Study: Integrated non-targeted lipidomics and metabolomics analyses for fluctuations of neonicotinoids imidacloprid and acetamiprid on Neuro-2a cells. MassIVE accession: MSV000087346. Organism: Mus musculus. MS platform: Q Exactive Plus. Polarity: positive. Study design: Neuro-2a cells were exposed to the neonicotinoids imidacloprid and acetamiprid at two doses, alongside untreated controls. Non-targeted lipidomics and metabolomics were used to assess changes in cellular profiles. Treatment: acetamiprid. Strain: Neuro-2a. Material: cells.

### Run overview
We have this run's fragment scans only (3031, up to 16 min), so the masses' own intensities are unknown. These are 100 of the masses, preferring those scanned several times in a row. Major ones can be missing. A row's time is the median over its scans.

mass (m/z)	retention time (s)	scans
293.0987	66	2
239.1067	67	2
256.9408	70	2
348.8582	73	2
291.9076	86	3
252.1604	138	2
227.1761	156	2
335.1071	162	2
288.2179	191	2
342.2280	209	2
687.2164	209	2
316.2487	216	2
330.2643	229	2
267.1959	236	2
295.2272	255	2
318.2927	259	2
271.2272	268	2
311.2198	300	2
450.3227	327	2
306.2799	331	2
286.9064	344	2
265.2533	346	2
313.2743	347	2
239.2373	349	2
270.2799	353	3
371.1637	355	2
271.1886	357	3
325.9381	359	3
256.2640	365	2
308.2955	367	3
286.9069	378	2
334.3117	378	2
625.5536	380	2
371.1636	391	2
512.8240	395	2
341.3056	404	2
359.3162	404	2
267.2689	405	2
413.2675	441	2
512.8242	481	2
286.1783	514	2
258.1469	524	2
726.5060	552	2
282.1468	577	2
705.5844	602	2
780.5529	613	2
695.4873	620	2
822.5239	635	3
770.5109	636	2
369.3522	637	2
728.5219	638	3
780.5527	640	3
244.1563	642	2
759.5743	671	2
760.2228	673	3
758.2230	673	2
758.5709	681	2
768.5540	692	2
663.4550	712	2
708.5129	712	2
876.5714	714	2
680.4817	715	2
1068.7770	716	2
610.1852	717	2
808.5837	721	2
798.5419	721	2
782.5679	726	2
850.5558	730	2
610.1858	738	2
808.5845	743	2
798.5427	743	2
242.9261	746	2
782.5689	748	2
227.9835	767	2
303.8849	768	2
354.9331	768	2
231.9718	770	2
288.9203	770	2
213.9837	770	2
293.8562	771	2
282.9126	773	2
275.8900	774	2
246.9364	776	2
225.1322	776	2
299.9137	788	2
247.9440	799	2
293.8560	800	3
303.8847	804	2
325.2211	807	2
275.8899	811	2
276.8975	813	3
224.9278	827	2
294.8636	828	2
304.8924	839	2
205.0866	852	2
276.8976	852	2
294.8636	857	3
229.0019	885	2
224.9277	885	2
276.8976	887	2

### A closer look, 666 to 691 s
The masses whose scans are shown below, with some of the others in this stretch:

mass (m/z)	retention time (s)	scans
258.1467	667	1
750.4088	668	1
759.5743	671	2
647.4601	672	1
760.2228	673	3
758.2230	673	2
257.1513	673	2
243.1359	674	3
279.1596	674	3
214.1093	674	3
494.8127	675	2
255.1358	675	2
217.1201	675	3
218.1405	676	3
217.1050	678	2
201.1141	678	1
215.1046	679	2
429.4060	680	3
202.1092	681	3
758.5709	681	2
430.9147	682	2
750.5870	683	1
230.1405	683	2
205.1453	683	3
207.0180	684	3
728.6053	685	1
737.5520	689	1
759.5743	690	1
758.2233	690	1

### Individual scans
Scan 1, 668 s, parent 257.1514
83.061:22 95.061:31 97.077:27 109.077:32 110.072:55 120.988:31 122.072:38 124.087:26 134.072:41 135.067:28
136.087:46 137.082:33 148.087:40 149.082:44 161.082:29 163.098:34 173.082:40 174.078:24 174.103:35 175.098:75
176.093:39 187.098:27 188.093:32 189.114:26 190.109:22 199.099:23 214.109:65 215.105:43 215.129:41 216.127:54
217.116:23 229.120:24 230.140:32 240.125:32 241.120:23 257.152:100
Tentative composition C13H17N6+. This ion alone may not settle the call.
Peak assignments: 257.152 precursor; 241.120 C12H13N6+ (CH4 lost); 240.125 C13H14N5+ (NH3 lost); 230.140 C12H16N5+ (HCN lost); 229.120 C11H13N6+ (C2H4 lost); 215.129 C12H15N4+ (CH2N2 lost); 215.105 C10H11N6+ (C3H6 lost); 214.109 C11H12N5+ (C2H5N lost); 199.099 C11H11N4+ (C2H6N2 lost); 190.109 C9H12N5+ (C4H5N lost); 189.114 C10H13N4+ (C3H4N2 lost); 188.093 C9H10N5+ (C4H7N lost); 187.098 C10H11N4+ (C3H6N2 lost); 176.093 C8H10N5+ (C5H7N lost); 175.098 C9H11N4+ (C4H6N2 lost); 174.103 C10H12N3+ (C3H5N3 lost); 174.078 C8H8N5+ (C5H9N lost); 173.082 C9H9N4+ (C4H8N2 lost); 163.098 C8H11N4+ (C5H6N2 lost); 161.082 C8H9N4+ (C5H8N2 lost); 149.082 C7H9N4+; 148.087 C8H10N3+; 137.082 C6H9N4+; 136.087 C7H10N3+; 135.067 C6H7N4+; 134.072 C7H8N3+; 124.087 C6H10N3+; 122.072 C6H8N3+; 110.072 C5H8N3+; 109.077 C6H9N2+; 97.077 C5H9N2+; 95.061 C5H7N2+; 83.061 C4H7N2+

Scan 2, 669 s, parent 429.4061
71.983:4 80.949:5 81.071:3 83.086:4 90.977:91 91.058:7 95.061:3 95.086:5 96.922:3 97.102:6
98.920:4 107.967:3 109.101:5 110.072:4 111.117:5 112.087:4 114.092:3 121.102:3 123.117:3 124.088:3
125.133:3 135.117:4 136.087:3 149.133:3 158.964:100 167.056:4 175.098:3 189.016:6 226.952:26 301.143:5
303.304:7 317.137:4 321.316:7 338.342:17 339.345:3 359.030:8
By mass alone: 97.102 C7H13+, 95.086 C7H11+.

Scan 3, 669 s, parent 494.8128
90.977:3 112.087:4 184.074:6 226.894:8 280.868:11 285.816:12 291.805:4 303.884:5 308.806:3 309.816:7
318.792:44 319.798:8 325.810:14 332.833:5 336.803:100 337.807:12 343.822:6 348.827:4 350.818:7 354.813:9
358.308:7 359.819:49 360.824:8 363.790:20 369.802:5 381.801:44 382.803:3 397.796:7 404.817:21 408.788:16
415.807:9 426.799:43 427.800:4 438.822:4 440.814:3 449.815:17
Reads as inorganic or metal-containing ion.

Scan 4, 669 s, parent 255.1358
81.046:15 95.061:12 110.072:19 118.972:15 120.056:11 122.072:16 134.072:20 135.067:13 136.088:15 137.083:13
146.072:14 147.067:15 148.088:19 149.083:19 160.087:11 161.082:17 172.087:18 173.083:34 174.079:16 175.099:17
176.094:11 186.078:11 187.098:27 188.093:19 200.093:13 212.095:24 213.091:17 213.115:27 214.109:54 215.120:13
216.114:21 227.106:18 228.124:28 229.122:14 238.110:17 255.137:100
Losses from the precursor: NH3 to 238.110, HCN to 228.124, C2H4 to 227.106. By mass alone: 149.083 C7H9N4+, 148.088 C8H10N3+, 147.067 C7H7N4+, 146.072 C8H8N3+, 135.067 C6H7N4+, 134.072 C7H8N3+, 122.072 C6H8N3+, 120.056 C6H6N3+, 110.072 C5H8N3+, 95.061 C5H7N2+, 81.046 C4H5N2+. Often a marker: 110.072 (histidine immonium); isomers are possible.

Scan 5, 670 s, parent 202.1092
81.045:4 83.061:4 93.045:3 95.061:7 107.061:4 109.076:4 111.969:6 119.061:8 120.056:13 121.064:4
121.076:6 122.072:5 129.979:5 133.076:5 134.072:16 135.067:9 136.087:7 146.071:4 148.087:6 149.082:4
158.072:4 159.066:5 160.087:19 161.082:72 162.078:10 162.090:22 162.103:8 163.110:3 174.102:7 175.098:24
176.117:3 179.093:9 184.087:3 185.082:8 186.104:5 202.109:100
The ion is C10H12N5+. A better scan would help confirm this.
Peak assignments: 202.109 precursor; 185.082 C10H9N4+ (NH3 lost); 175.098 C9H11N4+ (HCN lost); 162.103 C9H12N3+ (CN2 lost); 162.090 C8H10N4+•; 162.078 C7H8N5+ (C3H4 lost); 161.082 C8H9N4+ (C2H3N lost); 160.087 C9H10N3+ (CH2N2 lost); 159.066 C8H7N4+ (C2H5N lost); 158.072 C9H8N3+ (CH4N2 lost); 149.082 C7H9N4+ (C3H3N lost); 148.087 C8H10N3+ (C2H2N2 lost); 146.071 C8H8N3+ (C2H4N2 lost); 136.087 C7H10N3+ (C3H2N2 lost); 135.067 C6H7N4+ (C4H5N lost); 134.072 C7H8N3+ (C3H4N2 lost); 133.076 C8H9N2+ (C2H3N3 lost); 122.072 C6H8N3+ (C4H4N2 lost); 121.076 C7H9N2+ (C3H3N3 lost); 120.056 C6H6N3+ (C4H6N2 lost); 119.061 C7H7N2+ (C3H5N3 lost); 109.076 C6H9N2+ (C4H3N3 lost); 107.061 C6H7N2+ (C4H5N3 lost); 95.061 C5H7N2+; 93.045 C5H5N2+; 83.061 C4H7N2+; 81.045 C4H5N2+

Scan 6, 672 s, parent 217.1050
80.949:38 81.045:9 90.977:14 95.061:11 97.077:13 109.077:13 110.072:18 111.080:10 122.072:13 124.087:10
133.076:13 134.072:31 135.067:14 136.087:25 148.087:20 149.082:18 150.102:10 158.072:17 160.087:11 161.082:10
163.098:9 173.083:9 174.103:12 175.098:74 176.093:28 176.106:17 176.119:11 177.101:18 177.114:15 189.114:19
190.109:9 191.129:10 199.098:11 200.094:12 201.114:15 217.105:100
By mass alone: 148.087 C8H10N3+, 136.087 C7H10N3+, 134.072 C7H8N3+, 133.076 C8H9N2+, 124.087 C6H10N3+, 122.072 C6H8N3+, 110.072 C5H8N3+, 109.077 C6H9N2+, 97.077 C5H9N2+, 95.061 C5H7N2+, 81.045 C4H5N2+. Often a marker: 110.072 (histidine immonium); isomers are possible.

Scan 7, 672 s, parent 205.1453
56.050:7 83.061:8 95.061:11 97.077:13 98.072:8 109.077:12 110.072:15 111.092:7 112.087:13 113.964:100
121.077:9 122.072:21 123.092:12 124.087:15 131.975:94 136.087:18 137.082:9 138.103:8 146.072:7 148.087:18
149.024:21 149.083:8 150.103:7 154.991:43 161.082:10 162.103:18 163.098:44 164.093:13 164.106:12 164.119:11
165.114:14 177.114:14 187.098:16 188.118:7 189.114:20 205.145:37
Losses from the precursor: C2H4 to 177.114, C3H6 to 163.098. By mass alone: 164.119 C9H14N3+, 162.103 C9H12N3+, 150.103 C8H12N3+, 149.083 C7H9N4+, 148.087 C8H10N3+, 146.072 C8H8N3+, 138.103 C7H12N3+, 136.087 C7H10N3+, 124.087 C6H10N3+, 123.092 C7H11N2+, 122.072 C6H8N3+, 121.077 C7H9N2+, 112.087 C5H10N3+, 111.092 C6H11N2+, 110.072 C5H8N3+, 109.077 C6H9N2+, 98.072 C4H8N3+, 97.077 C5H9N2+, 95.061 C5H7N2+, 83.061 C4H7N2+, 56.050 C3H6N+.

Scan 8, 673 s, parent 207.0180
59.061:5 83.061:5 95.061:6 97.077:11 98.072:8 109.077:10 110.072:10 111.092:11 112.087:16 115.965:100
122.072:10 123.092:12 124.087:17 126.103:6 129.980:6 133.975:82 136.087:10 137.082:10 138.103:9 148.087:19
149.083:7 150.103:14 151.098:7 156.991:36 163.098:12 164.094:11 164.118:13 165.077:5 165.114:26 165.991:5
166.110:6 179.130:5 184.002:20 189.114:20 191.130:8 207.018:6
By mass alone: 95.061 C5H7N2+, 83.061 C4H7N2+, 59.061 C2H7N2+.

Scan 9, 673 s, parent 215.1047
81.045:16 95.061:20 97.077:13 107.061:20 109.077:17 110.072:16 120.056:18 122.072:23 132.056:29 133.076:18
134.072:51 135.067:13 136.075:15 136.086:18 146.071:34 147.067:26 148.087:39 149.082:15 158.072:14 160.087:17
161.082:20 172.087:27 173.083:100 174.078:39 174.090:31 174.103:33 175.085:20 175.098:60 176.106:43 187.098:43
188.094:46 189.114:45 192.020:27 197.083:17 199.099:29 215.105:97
Tentative composition C10H11N6+. The call may need more than this one scan.
Peak assignments: 215.105 precursor; 188.094 C9H10N5+ (HCN lost); 175.098 C9H11N4+ (CN2 lost); 174.090 C9H10N4+•; 174.078 C8H8N5+ (C2H3N lost); 173.083 C9H9N4+ (CH2N2 lost); 161.082 C8H9N4+ (C2H2N2 lost); 160.087 C9H10N3+ (CHN3 lost); 158.072 C9H8N3+ (CH3N3 lost); 149.082 C7H9N4+ (C3H2N2 lost); 148.087 C8H10N3+ (C2HN3 lost); 147.067 C7H7N4+ (C3H4N2 lost); 146.071 C8H8N3+ (C2H3N3 lost); 135.067 C6H7N4+ (C4H4N2 lost); 134.072 C7H8N3+ (C3H3N3 lost); 133.076 C8H9N2+ (C2H2N4 lost); 132.056 C7H6N3+ (C3H5N3 lost); 122.072 C6H8N3+ (C4H3N3 lost); 120.056 C6H6N3+ (C4H5N3 lost); 110.072 C5H8N3+; 109.077 C6H9N2+; 107.061 C6H7N2+; 95.061 C5H7N2+; 81.045 C4H5N2+

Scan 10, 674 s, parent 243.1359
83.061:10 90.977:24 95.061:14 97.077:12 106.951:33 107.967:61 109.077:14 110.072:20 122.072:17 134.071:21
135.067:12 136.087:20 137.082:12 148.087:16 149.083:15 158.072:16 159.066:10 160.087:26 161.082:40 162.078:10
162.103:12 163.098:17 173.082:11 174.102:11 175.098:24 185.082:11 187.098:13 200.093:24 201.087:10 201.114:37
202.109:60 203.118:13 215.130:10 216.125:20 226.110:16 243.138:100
The ion is C12H15N6+. This ion alone may not settle the call.
Peak assignments: 243.138 precursor; 226.110 C12H12N5+ (NH3 lost); 216.125 C11H14N5+ (HCN lost); 203.118 C10H13N5+•; 202.109 C10H12N5+ (C2H3N lost); 201.114 C11H13N4+ (CH2N2 lost); 187.098 C10H11N4+ (C2H4N2 lost); 175.098 C9H11N4+ (C3H4N2 lost); 173.082 C9H9N4+ (C3H6N2 lost); 163.098 C8H11N4+ (C4H4N2 lost); 162.103 C9H12N3+ (C3H3N3 lost); 162.078 C7H8N5+ (C5H7N lost); 161.082 C8H9N4+ (C4H6N2 lost); 160.087 C9H10N3+ (C3H5N3 lost); 158.072 C9H8N3+ (C3H7N3 lost); 149.083 C7H9N4+ (C5H6N2 lost); 148.087 C8H10N3+ (C4H5N3 lost); 137.082 C6H9N4+; 136.087 C7H10N3+; 135.067 C6H7N4+; 134.071 C7H8N3+; 122.072 C6H8N3+; 110.072 C5H8N3+; 109.077 C6H9N2+; 97.077 C5H9N2+; 95.061 C5H7N2+; 83.061 C4H7N2+

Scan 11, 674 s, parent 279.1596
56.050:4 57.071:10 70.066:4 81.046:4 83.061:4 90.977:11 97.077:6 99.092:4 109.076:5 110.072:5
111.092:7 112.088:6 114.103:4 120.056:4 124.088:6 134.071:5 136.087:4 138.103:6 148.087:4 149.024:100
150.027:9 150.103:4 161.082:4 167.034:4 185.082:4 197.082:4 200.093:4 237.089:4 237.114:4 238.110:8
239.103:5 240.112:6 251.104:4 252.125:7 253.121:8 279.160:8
Likely formula C16H22O4 ([M+H]+, ion C16H23O4+). Likely class: Benzene and substituted derivatives.
Peak assignments: 279.160 precursor; 197.082 C10H13O4+ (C6H10 lost); 161.082 C7H13O4+; 149.024 C8H5O3+; 57.071 C4H9+
Ranked candidates for C16H22O4 [M+H]+: 10% Dibutyl phthalate, CCCCOC(=O)c1ccccc1C(=O)OCCCC; 8% Diisobutyl phthalate, CC(C)COC(=O)c1ccccc1C(=O)OCC(C)C; 6% Octyl hydrogen phthalate, CCCCCCCCOC(=O)c1ccccc1C(=O)O; 76% none of these

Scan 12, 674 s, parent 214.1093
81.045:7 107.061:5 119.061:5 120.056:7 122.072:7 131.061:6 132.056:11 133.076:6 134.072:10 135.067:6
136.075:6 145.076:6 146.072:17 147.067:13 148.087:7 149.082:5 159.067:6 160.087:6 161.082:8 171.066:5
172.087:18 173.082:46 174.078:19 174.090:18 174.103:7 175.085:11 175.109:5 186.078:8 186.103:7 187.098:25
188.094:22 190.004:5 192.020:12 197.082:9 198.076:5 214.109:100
Tentative composition C11H12N5+. The call may need more than this one scan.
Peak assignments: 214.109 precursor; 197.082 C11H9N4+ (NH3 lost); 188.094 C9H10N5+ (C2H2 lost); 187.098 C10H11N4+ (HCN lost); 186.078 C9H8N5+ (C2H4 lost); 174.103 C10H12N3+ (CN2 lost); 174.090 C9H10N4+•; 174.078 C8H8N5+ (C3H4 lost); 173.082 C9H9N4+ (C2H3N lost); 172.087 C10H10N3+ (CH2N2 lost); 161.082 C8H9N4+ (C3H3N lost); 160.087 C9H10N3+ (C2H2N2 lost); 159.067 C8H7N4+ (C3H5N lost); 149.082 C7H9N4+ (C4H3N lost); 148.087 C8H10N3+ (C3H2N2 lost); 147.067 C7H7N4+ (C4H5N lost); 146.072 C8H8N3+ (C3H4N2 lost); 145.076 C9H9N2+ (C2H3N3 lost); 136.075 C6H8N4+•; 135.067 C6H7N4+ (C5H5N lost); 134.072 C7H8N3+ (C4H4N2 lost); 133.076 C8H9N2+ (C3H3N3 lost); 132.056 C7H6N3+ (C4H6N2 lost); 131.061 C8H7N2+ (C3H5N3 lost); 122.072 C6H8N3+ (C5H4N2 lost); 120.056 C6H6N3+ (C5H6N2 lost); 119.061 C7H7N2+ (C4H5N3 lost); 107.061 C6H7N2+; 81.045 C4H5N2+

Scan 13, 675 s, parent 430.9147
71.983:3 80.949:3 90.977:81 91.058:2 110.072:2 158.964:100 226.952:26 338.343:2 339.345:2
Reads as salt cluster ion.

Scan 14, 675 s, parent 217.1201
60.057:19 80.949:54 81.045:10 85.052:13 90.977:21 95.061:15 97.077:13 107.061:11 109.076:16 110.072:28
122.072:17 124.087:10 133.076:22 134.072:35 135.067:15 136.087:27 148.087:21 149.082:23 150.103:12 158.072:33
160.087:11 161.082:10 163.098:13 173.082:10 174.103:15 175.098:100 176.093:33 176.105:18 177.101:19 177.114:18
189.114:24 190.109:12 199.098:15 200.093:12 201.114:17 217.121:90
Tentative composition C10H13N6+. The call may need more than this one scan.
Peak assignments: 217.121 precursor; 190.109 C9H12N5+ (HCN lost); 176.093 C8H10N5+ (C2H3N lost); 175.098 C9H11N4+ (CH2N2 lost); 173.082 C9H9N4+ (CH4N2 lost); 163.098 C8H11N4+ (C2H2N2 lost); 161.082 C8H9N4+ (C2H4N2 lost); 160.087 C9H10N3+ (CH3N3 lost); 158.072 C9H8N3+ (CH5N3 lost); 150.103 C8H12N3+ (C2HN3 lost); 149.082 C7H9N4+ (C3H4N2 lost); 148.087 C8H10N3+ (C2H3N3 lost); 136.087 C7H10N3+ (C3H3N3 lost); 135.067 C6H7N4+ (C4H6N2 lost); 134.072 C7H8N3+ (C3H5N3 lost); 133.076 C8H9N2+ (C2H4N4 lost); 124.087 C6H10N3+ (C4H3N3 lost); 122.072 C6H8N3+ (C4H5N3 lost); 110.072 C5H8N3+; 109.076 C6H9N2+; 107.061 C6H7N2+; 97.077 C5H9N2+; 95.061 C5H7N2+; 81.045 C4H5N2+

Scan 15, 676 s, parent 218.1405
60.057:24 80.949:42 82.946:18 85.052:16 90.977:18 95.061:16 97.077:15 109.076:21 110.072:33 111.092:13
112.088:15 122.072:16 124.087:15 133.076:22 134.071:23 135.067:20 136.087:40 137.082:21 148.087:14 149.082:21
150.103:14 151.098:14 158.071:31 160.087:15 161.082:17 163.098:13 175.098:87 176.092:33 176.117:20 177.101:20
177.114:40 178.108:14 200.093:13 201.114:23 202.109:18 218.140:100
Tentative composition C11H16N5+.
Peak assignments: 218.140 precursor; 202.109 C10H12N5+ (CH4 lost); 201.114 C11H13N4+ (NH3 lost); 175.098 C9H11N4+ (C2H5N lost); 163.098 C8H11N4+ (C3H5N lost); 161.082 C8H9N4+ (C3H7N lost); 160.087 C9H10N3+ (C2H6N2 lost); 158.071 C9H8N3+ (C2H8N2 lost); 151.098 C7H11N4+ (C4H5N lost); 150.103 C8H12N3+ (C3H4N2 lost); 149.082 C7H9N4+ (C4H7N lost); 148.087 C8H10N3+ (C3H6N2 lost); 137.082 C6H9N4+ (C5H7N lost); 136.087 C7H10N3+ (C4H6N2 lost); 135.067 C6H7N4+ (C5H9N lost); 134.071 C7H8N3+ (C4H8N2 lost); 133.076 C8H9N2+ (C3H7N3 lost); 124.087 C6H10N3+ (C5H6N2 lost); 122.072 C6H8N3+ (C5H8N2 lost); 112.088 C5H10N3+; 111.092 C6H11N2+; 110.072 C5H8N3+; 109.076 C6H9N2+; 97.077 C5H9N2+; 95.061 C5H7N2+

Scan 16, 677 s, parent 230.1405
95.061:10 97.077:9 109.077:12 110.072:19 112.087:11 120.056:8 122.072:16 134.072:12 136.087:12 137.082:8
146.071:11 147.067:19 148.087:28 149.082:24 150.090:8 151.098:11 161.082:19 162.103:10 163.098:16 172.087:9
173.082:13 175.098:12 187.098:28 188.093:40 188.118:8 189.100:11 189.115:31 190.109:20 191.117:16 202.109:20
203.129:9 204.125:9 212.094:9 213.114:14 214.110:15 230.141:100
Tentative composition C12H16N5+. This ion alone may not settle the call.
Peak assignments: 230.141 precursor; 214.110 C11H12N5+ (CH4 lost); 213.114 C12H13N4+ (NH3 lost); 204.125 C10H14N5+ (C2H2 lost); 203.129 C11H15N4+ (HCN lost); 202.109 C10H12N5+ (C2H4 lost); 191.117 C9H13N5+•; 190.109 C9H12N5+ (C3H4 lost); 189.115 C10H13N4+ (C2H3N lost); 188.093 C9H10N5+ (C3H6 lost); 187.098 C10H11N4+ (C2H5N lost); 175.098 C9H11N4+ (C3H5N lost); 173.082 C9H9N4+ (C3H7N lost); 172.087 C10H10N3+ (C2H6N2 lost); 163.098 C8H11N4+ (C4H5N lost); 162.103 C9H12N3+ (C3H4N2 lost); 161.082 C8H9N4+ (C4H7N lost); 151.098 C7H11N4+ (C5H5N lost); 149.082 C7H9N4+ (C5H7N lost); 148.087 C8H10N3+ (C4H6N2 lost); 147.067 C7H7N4+ (C5H9N lost); 146.071 C8H8N3+ (C4H8N2 lost); 137.082 C6H9N4+ (C6H7N lost); 136.087 C7H10N3+ (C5H6N2 lost); 134.072 C7H8N3+ (C5H8N2 lost); 122.072 C6H8N3+; 120.056 C6H6N3+; 112.087 C5H10N3+; 110.072 C5H8N3+; 109.077 C6H9N2+; 97.077 C5H9N2+; 95.061 C5H7N2+

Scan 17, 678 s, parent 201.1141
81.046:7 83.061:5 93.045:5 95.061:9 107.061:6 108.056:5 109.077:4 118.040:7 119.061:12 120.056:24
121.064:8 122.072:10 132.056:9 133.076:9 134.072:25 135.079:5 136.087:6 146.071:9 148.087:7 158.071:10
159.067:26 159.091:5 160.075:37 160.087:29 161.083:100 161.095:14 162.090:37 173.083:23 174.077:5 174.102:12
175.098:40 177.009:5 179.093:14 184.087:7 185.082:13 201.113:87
Tentative composition C11H13N4+. The call may need more than this one scan.
Peak assignments: 201.113 precursor; 185.082 C10H9N4+ (CH4 lost); 184.087 C11H10N3+ (NH3 lost); 175.098 C9H11N4+ (C2H2 lost); 173.083 C9H9N4+ (C2H4 lost); 162.090 C8H10N4+•; 161.095 C9H11N3+•; 161.083 C8H9N4+ (C3H4 lost); 160.087 C9H10N3+ (C2H3N lost); 160.075 C8H8N4+•; 159.067 C8H7N4+ (C3H6 lost); 158.071 C9H8N3+ (C2H5N lost); 148.087 C8H10N3+ (C3H3N lost); 146.071 C8H8N3+ (C3H5N lost); 136.087 C7H10N3+ (C4H3N lost); 134.072 C7H8N3+ (C4H5N lost); 133.076 C8H9N2+ (C3H4N2 lost); 132.056 C7H6N3+ (C4H7N lost); 122.072 C6H8N3+ (C5H5N lost); 120.056 C6H6N3+ (C5H7N lost); 119.061 C7H7N2+ (C4H6N2 lost); 118.040 C6H4N3+ (C5H9N lost); 109.077 C6H9N2+ (C5H4N2 lost); 108.056 C5H6N3+ (C6H7N lost); 107.061 C6H7N2+ (C5H6N2 lost); 95.061 C5H7N2+; 93.045 C5H5N2+; 83.061 C4H7N2+; 81.046 C4H5N2+

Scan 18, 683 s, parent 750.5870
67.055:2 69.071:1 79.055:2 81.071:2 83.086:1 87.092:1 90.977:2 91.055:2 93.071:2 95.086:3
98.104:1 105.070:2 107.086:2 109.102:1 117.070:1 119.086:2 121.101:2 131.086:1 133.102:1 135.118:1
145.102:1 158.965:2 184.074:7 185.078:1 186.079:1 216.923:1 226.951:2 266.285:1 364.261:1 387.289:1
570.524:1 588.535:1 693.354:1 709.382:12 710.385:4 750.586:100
Losses from the precursor: C6H12O6 to 570.524. By mass alone: 145.102 C11H13+, 135.118 C10H15+, 133.102 C10H13+, 131.086 C10H11+, 121.101 C9H13+, 119.086 C9H11+, 117.070 C9H9+, 109.102 C8H13+, 107.086 C8H11+, 105.070 C8H9+, 95.086 C7H11+, 93.071 C7H9+, 91.055 C7H7+, 87.092 C4H11N2+, 83.086 C6H11+, 81.071 C6H9+, 79.055 C6H7+, 69.071 C5H9+, 67.055 C5H7+.

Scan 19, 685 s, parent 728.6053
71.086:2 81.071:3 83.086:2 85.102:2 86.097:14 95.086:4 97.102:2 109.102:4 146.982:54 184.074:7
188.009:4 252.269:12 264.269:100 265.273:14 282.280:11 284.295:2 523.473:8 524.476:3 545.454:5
Fragments are those of a hexosylceramide. Mass fits HexCer 18:1;O2/18:0, C42H81NO8, as [M+H]+. Double-bond positions are not determined.
Peak assignments: 523.473 C33H63O4+; 282.280 C18H36NO+; 264.269 C18H34N+; 252.269 C17H34N+; 109.102 C8H13+; 95.086 C7H11+

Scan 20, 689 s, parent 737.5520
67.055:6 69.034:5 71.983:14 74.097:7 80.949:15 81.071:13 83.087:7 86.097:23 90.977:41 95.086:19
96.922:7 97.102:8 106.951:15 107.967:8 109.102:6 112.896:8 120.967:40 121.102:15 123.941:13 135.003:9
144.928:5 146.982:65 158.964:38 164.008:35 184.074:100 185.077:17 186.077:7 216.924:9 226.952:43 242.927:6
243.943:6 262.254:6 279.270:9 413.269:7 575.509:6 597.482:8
By mass alone: 121.102 C9H13+, 109.102 C8H13+, 97.102 C7H13+, 95.086 C7H11+, 86.097 C5H12N+, 83.087 C6H11+, 81.071 C6H9+, 74.097 C4H12N+, 69.034 C4H5O+.

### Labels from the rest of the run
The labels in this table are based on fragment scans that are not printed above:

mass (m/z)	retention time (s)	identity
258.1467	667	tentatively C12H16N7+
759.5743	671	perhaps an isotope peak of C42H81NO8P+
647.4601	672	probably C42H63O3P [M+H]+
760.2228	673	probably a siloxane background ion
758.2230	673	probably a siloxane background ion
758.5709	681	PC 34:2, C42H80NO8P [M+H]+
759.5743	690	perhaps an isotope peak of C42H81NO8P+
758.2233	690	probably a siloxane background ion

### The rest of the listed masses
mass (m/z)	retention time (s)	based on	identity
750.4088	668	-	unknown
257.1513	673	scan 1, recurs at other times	tentatively C13H17N6+ (perhaps background, or a peak's tail)
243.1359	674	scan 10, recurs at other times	probably C12H15N6+ (perhaps background, or a peak's tail)
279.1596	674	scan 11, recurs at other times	probably C16H22O4 [M+H]+ (perhaps background, or a peak's tail)
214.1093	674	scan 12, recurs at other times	tentatively C11H12N5+ (perhaps background, or a peak's tail)
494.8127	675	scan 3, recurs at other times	probably an inorganic or metal-containing ion (perhaps background, or a peak's tail)
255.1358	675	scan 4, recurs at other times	unknown (perhaps background, or a peak's tail)
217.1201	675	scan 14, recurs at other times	tentatively C10H13N6+ (perhaps background, or a peak's tail)
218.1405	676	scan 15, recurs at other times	tentatively C11H16N5+ (perhaps background, or a peak's tail)
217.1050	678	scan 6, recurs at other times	unknown (perhaps background, or a peak's tail)
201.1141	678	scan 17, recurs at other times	tentatively C11H13N4+ (perhaps background, or a peak's tail)
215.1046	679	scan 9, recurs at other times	tentatively C10H11N6+ (perhaps background, or a peak's tail)
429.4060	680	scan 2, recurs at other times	unknown (perhaps background, or a peak's tail)
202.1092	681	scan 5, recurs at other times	probably C10H12N5+ (perhaps background, or a peak's tail)
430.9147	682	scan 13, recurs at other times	probably a salt cluster ion (perhaps background, or a peak's tail)
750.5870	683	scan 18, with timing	probably [M+Na]+ of the molecule that gives 728.6053 (HexCer 18:1;O2/18:0)
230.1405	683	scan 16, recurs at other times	tentatively C12H16N5+ (perhaps background, or a peak's tail)
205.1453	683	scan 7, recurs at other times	unknown (perhaps background, or a peak's tail)
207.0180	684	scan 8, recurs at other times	unknown (perhaps background, or a peak's tail)
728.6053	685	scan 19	HexCer 18:1;O2/18:0, C42H81NO8 [M+H]+
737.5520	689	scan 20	unknown

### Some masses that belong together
- At 685 s, 2 masses probably come from one molecule, HexCer 18:1;O2/18:0 (C42H81NO8): 728.6053 [M+H]+ and 750.5870 [M+Na]+.